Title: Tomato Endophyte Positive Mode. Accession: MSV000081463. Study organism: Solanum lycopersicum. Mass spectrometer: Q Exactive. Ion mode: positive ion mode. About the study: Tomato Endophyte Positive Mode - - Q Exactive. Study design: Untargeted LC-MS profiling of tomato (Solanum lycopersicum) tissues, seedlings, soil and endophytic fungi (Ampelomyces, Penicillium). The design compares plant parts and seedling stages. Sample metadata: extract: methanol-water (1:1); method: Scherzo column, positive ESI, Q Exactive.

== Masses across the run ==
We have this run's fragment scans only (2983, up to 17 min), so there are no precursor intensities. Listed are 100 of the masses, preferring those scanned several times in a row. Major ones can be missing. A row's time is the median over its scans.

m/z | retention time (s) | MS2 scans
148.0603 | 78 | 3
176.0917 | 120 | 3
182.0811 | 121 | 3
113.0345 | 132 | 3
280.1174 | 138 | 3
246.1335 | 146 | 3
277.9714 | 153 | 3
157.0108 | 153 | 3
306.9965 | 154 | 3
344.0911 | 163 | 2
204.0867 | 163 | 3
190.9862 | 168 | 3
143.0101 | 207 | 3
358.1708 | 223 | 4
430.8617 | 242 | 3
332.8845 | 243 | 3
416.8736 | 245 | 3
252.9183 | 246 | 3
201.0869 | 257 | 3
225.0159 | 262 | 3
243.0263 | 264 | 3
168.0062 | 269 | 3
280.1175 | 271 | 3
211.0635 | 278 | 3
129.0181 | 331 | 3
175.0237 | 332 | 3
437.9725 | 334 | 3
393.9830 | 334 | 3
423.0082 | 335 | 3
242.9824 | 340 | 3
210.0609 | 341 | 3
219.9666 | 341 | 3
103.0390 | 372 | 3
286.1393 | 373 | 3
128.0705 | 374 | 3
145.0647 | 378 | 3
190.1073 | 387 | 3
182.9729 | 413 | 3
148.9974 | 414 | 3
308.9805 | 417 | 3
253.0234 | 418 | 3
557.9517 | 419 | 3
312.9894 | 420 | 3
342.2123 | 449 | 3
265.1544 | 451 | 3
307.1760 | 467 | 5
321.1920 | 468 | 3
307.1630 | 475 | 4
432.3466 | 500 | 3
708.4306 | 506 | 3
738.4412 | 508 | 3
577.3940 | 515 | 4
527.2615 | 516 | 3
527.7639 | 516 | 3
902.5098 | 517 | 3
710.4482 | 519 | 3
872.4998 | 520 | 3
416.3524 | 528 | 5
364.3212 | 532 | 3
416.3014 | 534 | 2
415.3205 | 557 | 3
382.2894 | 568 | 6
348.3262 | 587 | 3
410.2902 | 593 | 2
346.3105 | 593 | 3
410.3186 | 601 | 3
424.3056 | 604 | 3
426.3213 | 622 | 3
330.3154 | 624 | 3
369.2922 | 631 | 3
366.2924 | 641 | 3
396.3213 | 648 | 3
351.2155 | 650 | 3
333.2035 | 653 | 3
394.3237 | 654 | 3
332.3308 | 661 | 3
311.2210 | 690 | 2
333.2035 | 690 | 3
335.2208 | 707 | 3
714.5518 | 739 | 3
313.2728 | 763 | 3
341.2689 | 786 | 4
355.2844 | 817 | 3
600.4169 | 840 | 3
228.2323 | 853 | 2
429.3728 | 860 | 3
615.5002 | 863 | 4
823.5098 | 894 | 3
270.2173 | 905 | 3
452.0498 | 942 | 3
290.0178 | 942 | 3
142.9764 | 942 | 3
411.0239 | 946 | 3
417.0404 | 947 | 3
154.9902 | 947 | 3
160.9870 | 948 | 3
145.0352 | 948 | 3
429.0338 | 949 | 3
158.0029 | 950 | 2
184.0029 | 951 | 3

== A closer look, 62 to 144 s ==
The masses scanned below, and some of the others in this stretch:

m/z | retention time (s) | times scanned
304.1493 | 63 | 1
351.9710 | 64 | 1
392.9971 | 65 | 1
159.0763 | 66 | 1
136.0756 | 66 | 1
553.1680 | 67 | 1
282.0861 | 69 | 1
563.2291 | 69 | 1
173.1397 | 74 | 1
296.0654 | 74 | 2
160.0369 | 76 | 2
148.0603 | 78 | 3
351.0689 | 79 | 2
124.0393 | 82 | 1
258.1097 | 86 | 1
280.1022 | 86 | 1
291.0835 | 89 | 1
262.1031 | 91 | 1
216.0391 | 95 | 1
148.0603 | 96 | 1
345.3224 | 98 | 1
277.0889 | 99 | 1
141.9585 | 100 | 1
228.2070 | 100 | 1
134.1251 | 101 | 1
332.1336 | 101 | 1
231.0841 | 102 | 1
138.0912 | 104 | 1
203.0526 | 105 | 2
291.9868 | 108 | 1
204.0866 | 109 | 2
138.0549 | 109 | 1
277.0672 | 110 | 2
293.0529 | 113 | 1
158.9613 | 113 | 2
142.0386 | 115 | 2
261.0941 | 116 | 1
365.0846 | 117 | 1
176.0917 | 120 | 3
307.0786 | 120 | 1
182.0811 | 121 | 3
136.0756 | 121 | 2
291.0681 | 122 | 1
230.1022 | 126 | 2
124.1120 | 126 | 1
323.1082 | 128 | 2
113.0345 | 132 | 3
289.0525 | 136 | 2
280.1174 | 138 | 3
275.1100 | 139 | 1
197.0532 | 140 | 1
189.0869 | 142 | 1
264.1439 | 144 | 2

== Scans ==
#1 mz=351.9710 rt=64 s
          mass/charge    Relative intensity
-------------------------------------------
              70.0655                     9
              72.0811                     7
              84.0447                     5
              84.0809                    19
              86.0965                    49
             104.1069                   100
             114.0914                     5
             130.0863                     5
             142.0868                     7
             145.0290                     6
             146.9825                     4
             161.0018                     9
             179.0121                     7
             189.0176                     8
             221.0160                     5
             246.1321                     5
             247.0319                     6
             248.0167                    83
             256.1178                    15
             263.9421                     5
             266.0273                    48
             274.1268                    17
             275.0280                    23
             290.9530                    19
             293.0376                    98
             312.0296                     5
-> Fragments with one fitting formula: 142.0868 C7H12NO2+, 104.1069 C5H14NO+, 86.0965 C5H12N+, 84.0809 C5H10N+, 84.0447 C4H6NO+, 72.0811 C4H10N+, 70.0655 C4H8N+. Formula: undetermined. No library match.

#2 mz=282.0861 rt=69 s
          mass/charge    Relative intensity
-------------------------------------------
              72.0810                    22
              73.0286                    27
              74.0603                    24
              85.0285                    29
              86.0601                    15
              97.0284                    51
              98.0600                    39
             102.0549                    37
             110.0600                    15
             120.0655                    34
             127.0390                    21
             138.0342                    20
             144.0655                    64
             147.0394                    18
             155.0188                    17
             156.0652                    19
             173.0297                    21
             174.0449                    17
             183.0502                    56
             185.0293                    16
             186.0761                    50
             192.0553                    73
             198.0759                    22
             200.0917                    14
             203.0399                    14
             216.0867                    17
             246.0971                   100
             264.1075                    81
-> Fragments with one fitting formula: 156.0652 C7H10NO3+, 144.0655 C6H10NO3+, 127.0390 C6H7O3+, 120.0655 C4H10NO3+, 110.0600 C6H8NO+, 102.0549 C4H8NO2+, 98.0600 C5H8NO+, 97.0284 C5H5O2+, 86.0601 C4H8NO+, 85.0285 C4H5O2+, 74.0603 C3H8NO+, 73.0286 C3H5O2+, 72.0810 C4H10N+. Formula: undetermined. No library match.

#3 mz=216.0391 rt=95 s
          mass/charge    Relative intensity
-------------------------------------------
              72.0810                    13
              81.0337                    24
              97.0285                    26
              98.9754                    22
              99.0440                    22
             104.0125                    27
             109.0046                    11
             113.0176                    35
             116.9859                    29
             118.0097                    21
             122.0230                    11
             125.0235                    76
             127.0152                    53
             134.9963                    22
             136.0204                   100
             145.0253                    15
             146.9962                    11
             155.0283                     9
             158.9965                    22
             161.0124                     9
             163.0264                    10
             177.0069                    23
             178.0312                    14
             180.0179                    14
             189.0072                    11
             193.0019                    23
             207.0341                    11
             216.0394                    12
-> Losses from the precursor: 2 H2O to 180.0179. Fragments with one fitting formula: 125.0235 C6H5O3+, 97.0285 C5H5O2+, 81.0337 C5H5O+. Formula: undetermined. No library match.

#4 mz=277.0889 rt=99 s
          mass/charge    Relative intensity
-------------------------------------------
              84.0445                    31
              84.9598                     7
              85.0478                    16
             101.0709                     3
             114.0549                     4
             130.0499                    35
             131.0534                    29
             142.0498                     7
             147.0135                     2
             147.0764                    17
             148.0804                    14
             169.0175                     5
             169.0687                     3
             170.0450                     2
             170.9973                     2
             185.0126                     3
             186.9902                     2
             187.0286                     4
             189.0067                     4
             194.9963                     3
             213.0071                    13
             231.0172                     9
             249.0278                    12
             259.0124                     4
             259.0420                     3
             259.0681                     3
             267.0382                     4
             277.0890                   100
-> Fragments with one fitting formula: 170.0450 C7H8NO4+, 147.0764 C5H11N2O3+, 142.0498 C6H8NO3+, 130.0499 C5H8NO3+, 114.0549 C5H8NO2+, 101.0709 C4H9N2O+, 84.0445 C4H6NO+. Formula: undetermined. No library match.

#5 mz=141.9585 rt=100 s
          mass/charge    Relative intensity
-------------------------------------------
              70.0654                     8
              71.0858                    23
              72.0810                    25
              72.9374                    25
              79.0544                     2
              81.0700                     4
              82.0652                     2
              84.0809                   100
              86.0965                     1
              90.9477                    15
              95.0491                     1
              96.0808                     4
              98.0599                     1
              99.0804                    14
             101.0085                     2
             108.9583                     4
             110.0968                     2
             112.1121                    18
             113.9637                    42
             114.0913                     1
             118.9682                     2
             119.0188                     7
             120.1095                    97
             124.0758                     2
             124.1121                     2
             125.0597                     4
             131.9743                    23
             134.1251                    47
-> Reads as inorganic or metal-containing ion. This scan alone may not settle the call.

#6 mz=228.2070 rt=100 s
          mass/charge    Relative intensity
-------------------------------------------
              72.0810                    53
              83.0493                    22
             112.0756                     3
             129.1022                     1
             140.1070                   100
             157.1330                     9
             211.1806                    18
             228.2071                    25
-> C12H26N3O+; most likely C12H25N3O as [M+H]+. No structure assigned.
Structure candidates for C12H25N3O [M+H]+, most likely first: 9% CC=C(C)C(=O)NCCCNCCCCN (in silico) | 3% NCCCCNCCCNC(=O)C1CCC1 (in silico) | 88% something else
Annotated peaks: 228.2071 = precursor | 211.1806 = C12H23N2O+ | 157.1330 = C8H17N2O+ | 140.1070 = C8H14NO+ | 83.0493 = C5H7O+ | 72.0810 = C4H10N+

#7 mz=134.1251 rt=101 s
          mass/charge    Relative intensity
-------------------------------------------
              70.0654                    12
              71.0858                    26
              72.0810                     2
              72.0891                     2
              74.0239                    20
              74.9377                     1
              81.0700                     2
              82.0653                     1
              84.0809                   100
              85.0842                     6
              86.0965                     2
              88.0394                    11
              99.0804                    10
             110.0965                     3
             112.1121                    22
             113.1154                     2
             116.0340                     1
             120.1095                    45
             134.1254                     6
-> Formula: undetermined. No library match.

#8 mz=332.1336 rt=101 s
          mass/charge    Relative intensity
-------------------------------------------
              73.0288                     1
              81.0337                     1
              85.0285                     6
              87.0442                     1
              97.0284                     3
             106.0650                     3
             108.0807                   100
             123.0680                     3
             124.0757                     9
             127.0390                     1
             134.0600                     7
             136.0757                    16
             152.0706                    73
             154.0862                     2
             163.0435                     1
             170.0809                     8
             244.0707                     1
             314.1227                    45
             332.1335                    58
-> [M+H]+ of C14H21NO8; a weak lead is Pyridoxine + O-Hex, Cc1ncc(COC2OC(CO)C(O)C(O)C2O)c(CO)c1O or something close to it.
Structure candidates for C14H21NO8 [M+H]+, most likely first: 24% Pyridoxine + O-Hex, Cc1ncc(COC2OC(CO)C(O)C(O)C2O)c(CO)c1O | 6% Cc1ncc(COCC2OC(O)C(O)C(O)C2O)c(CO)c1O | 4% Cc1ncc(COC2(CO)OC(CO)C(O)C2O)c(CO)c1O | 66% something else
Annotated peaks: 332.1335 = precursor | 314.1227 = C14H20NO7+ | 170.0809 = C8H12NO3+ | 152.0706 = C8H10NO2+ | 136.0757 = C8H10NO+ | 134.0600 = C8H8NO+ | 124.0757 = C7H10NO+ | 108.0807 = C7H10N+ | 85.0285 = C4H5O2+

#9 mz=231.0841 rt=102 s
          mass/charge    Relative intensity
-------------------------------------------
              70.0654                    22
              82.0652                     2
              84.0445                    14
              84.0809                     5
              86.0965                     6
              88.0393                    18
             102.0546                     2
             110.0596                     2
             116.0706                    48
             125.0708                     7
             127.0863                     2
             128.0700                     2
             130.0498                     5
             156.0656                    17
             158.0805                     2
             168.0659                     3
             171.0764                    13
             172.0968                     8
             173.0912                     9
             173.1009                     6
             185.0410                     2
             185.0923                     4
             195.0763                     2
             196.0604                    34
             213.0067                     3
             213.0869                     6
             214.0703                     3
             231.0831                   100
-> Fragments with one fitting formula: 171.0764 C7H11N2O3+, 156.0656 C7H10NO3+, 125.0708 C6H9N2O+, 88.0393 C3H6NO2+, 84.0809 C5H10N+, 84.0445 C4H6NO+, 70.0654 C4H8N+. Formula: undetermined. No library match.

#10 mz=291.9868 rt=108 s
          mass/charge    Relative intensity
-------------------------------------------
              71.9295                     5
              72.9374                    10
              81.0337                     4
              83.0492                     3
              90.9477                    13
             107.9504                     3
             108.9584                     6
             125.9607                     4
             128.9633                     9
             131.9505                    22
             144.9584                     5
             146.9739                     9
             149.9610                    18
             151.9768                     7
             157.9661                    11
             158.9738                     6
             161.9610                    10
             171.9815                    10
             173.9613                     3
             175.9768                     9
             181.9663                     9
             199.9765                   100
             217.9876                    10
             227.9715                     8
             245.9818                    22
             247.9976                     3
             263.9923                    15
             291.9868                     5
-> Reads as inorganic or metal-containing ion.

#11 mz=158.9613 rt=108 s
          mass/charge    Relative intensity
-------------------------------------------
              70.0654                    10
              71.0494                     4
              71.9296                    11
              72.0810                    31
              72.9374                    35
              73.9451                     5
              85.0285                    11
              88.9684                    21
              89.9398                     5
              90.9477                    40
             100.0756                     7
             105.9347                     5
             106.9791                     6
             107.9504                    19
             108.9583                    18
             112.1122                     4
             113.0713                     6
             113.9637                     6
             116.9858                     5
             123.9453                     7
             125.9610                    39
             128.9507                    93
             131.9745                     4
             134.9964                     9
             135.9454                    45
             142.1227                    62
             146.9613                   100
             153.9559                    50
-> Reads as salt cluster ion.

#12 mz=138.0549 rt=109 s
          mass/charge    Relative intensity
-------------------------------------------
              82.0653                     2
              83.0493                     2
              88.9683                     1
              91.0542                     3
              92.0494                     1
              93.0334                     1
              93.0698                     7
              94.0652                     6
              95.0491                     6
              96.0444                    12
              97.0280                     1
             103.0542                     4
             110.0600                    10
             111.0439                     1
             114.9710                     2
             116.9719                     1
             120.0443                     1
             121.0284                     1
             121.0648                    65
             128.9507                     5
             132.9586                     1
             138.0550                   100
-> Ion formula C7H8NO2+; adduct and structure open.

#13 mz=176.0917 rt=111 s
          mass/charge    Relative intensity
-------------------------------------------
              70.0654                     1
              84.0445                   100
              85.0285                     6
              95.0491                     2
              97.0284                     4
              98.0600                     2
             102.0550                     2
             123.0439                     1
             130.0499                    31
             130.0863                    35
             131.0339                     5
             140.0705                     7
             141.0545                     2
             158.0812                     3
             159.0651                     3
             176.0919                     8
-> [M+H]+ of C7H13NO4, probably Poly(gamma-ethyl L-glutamate), CCOC(=O)CCC(N)C(=O)O. Class: Carboxylic acids and derivatives.
Structure candidates for C7H13NO4 [M+H]+, most likely first: 77% Poly(gamma-ethyl L-glutamate), CCOC(=O)CCC(N)C(=O)O | 23% something else
Annotated peaks: 176.0919 = precursor | 140.0705 = C7H10NO2+ | 131.0339 = C5H7O4+ | 130.0863 = C6H12NO2+ | 130.0499 = C5H8NO3+ | 85.0285 = C4H5O2+ | 84.0445 = C4H6NO+

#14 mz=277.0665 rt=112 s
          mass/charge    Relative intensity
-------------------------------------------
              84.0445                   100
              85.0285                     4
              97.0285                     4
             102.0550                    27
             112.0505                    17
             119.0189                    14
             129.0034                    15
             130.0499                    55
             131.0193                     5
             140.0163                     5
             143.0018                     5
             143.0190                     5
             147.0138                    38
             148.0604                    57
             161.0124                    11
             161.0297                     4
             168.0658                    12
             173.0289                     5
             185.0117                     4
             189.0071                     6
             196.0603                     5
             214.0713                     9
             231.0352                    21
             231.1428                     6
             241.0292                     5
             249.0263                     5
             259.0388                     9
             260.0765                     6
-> Fragments with one fitting formula: 148.0604 C5H10NO4+, 130.0499 C5H8NO3+, 112.0505 C4H6N3O+, 102.0550 C4H8NO2+, 84.0445 C4H6NO+. Candidate ion formulas, none certain: C9H13N2O8+, score 0.44. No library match.

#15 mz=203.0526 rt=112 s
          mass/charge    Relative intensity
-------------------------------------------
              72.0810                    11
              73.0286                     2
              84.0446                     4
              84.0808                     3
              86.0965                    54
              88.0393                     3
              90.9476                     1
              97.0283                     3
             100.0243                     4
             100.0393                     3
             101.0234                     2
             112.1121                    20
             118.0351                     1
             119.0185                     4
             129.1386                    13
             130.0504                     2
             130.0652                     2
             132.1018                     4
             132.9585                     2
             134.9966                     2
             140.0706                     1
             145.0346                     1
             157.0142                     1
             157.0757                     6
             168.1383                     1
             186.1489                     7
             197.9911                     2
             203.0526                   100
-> Fragments with one fitting formula: 157.0757 C10H9N2+, 100.0393 C4H6NO2+, 84.0446 C4H6NO+. Formula: undetermined. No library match.

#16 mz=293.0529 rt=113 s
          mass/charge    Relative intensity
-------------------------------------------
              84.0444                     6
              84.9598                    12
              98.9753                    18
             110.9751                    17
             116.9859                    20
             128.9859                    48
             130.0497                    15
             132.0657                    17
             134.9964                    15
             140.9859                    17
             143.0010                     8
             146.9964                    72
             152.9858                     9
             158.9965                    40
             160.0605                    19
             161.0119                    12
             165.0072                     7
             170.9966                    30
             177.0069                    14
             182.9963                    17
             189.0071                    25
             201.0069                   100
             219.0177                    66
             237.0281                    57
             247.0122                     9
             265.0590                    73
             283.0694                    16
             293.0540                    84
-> Reads as calcium adduct ion (CaC9H17O8+).

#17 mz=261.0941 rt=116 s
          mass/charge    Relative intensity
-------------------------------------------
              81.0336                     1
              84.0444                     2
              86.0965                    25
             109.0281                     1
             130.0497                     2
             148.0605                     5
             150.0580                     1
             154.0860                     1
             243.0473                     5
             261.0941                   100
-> Fragments with one fitting formula: 130.0497 C5H8NO3+, 86.0965 C5H12N+, 84.0444 C4H6NO+. Formula: undetermined. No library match.

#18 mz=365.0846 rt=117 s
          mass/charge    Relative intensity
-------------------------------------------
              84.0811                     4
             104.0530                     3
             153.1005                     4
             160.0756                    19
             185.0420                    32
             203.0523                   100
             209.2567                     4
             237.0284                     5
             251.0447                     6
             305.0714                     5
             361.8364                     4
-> [M+Na]+ of C15H18O9; a weak lead is Caffeic acid hexoside, O=C(C=Cc1ccc(O)c(O)c1)OC1OC(CO)C(O)C(O)C1O or something close to it. This scan alone may not settle the call.
Structure candidates for C15H18O9 [M+Na]+, most likely first: 11% Caffeic acid hexoside, O=C(C=Cc1ccc(O)c(O)c1)OC1OC(CO)C(O)C(O)C1O | 3% O=CC(OC(=O)C=Cc1ccc(O)c(O)c1)C(O)C(O)C(O)CO | 86% something else
Annotated peaks: 203.0523 = C6H12NaO6+ | 185.0420 = C6H10NaO5+

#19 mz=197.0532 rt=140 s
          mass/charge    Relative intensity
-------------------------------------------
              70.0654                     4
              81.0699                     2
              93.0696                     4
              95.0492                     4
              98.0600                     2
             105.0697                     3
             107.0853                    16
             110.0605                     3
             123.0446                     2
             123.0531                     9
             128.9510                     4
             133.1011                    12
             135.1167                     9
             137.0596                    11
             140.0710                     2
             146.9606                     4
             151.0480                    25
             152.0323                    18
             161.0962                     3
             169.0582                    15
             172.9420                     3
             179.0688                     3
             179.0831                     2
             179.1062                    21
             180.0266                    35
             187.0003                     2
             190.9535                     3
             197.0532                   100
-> C6H10N2NaO4+; most likely C6H10N2O4 as [M+Na]+. No structure assigned.
Structure candidates for C6H10N2O4 [M+Na]+, most likely first: 15% 5-amino-2-formamido-5-oxopentanoic acid, NC(=O)CCC(NC=O)C(=O)O (in silico) | 6% 4,4-diformamidobutanoic acid, O=CNC(CCC(=O)O)NC=O | 79% something else
Annotated peaks: 197.0532 = precursor | 180.0266 = C6H7NNaO4+ | 169.0582 = C5H10N2NaO3+ | 152.0323 = C5H7NNaO3+ | 151.0480 = C5H8N2NaO2+ | 123.0531 = C4H8N2NaO+ | 110.0605 = C6H8NO+ | 98.0600 = C5H8NO+ | 95.0492 = C6H7O+ | 81.0699 = C6H9+ | 70.0654 = C4H8N+

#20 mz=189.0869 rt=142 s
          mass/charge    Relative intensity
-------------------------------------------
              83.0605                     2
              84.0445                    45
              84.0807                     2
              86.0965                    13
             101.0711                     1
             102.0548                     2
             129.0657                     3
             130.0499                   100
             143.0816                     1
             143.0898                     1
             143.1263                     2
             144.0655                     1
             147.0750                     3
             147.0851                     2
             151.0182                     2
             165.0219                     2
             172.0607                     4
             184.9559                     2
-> [M+H]+ of Aceglutamide (C7H12N2O4); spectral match. CC(=O)NC(CCC(N)=O)C(=O)O Regioisomers cannot be ruled out by MS2.
Annotated peaks: 172.0607 = C7H10NO4+ | 144.0655 = C6H10NO3+ | 143.0816 = C6H11N2O2+ | 130.0499 = C5H8NO3+ | 129.0657 = C5H9N2O2+ | 102.0548 = C4H8NO2+ | 101.0711 = C4H9N2O+ | 84.0445 = C4H6NO+ | 83.0605 = C4H7N2+

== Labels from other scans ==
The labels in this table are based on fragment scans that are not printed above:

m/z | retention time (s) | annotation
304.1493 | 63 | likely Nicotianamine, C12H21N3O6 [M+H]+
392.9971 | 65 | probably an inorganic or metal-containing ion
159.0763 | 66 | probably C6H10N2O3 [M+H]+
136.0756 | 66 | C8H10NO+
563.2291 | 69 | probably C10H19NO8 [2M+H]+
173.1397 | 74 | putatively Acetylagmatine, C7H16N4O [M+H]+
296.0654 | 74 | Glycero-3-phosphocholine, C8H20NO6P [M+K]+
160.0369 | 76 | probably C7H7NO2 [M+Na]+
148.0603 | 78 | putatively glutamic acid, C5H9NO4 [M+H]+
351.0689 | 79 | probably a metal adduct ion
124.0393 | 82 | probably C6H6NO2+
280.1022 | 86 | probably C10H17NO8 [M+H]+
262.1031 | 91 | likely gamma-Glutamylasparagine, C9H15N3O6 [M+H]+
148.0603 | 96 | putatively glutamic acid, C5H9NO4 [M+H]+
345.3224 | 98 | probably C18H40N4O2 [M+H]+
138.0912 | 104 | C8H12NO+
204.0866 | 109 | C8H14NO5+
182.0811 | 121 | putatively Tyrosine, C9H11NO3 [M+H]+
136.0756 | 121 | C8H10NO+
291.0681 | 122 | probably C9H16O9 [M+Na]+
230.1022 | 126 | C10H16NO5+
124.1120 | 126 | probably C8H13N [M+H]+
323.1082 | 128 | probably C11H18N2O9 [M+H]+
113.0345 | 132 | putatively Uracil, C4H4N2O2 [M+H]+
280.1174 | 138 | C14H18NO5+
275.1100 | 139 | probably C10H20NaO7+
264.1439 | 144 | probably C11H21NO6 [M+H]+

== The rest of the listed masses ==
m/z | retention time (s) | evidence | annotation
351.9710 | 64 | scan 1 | no label
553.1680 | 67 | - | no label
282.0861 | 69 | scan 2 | no label
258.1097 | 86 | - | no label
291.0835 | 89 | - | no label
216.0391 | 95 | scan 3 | no label
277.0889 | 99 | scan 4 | no label
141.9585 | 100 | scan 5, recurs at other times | probably an inorganic or metal-containing ion (perhaps background, or a peak's tail)
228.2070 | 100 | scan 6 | probably C12H25N3O [M+H]+
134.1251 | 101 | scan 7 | no label
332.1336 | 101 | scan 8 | tentatively Pyridoxine + O-Hex or an isomer, C14H21NO8 [M+H]+
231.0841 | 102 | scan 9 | no label
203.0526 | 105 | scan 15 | no label
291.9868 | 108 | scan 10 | probably an inorganic or metal-containing ion
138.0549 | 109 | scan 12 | probably C7H8NO2+
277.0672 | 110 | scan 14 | no label
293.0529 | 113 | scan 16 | probably a calcium adduct ion
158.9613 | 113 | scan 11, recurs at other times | probably a salt cluster ion (perhaps background, or a peak's tail)
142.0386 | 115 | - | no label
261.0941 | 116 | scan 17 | no label
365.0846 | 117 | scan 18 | tentatively Caffeic acid hexoside or an isomer, C15H18O9 [M+Na]+
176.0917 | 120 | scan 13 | likely Poly(gamma-ethyl L-glutamate), C7H13NO4 [M+H]+
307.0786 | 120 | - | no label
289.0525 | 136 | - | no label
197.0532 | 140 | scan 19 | probably C6H10N2O4 [M+Na]+
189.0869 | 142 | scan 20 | putatively Aceglutamide, C7H12N2O4 [M+H]+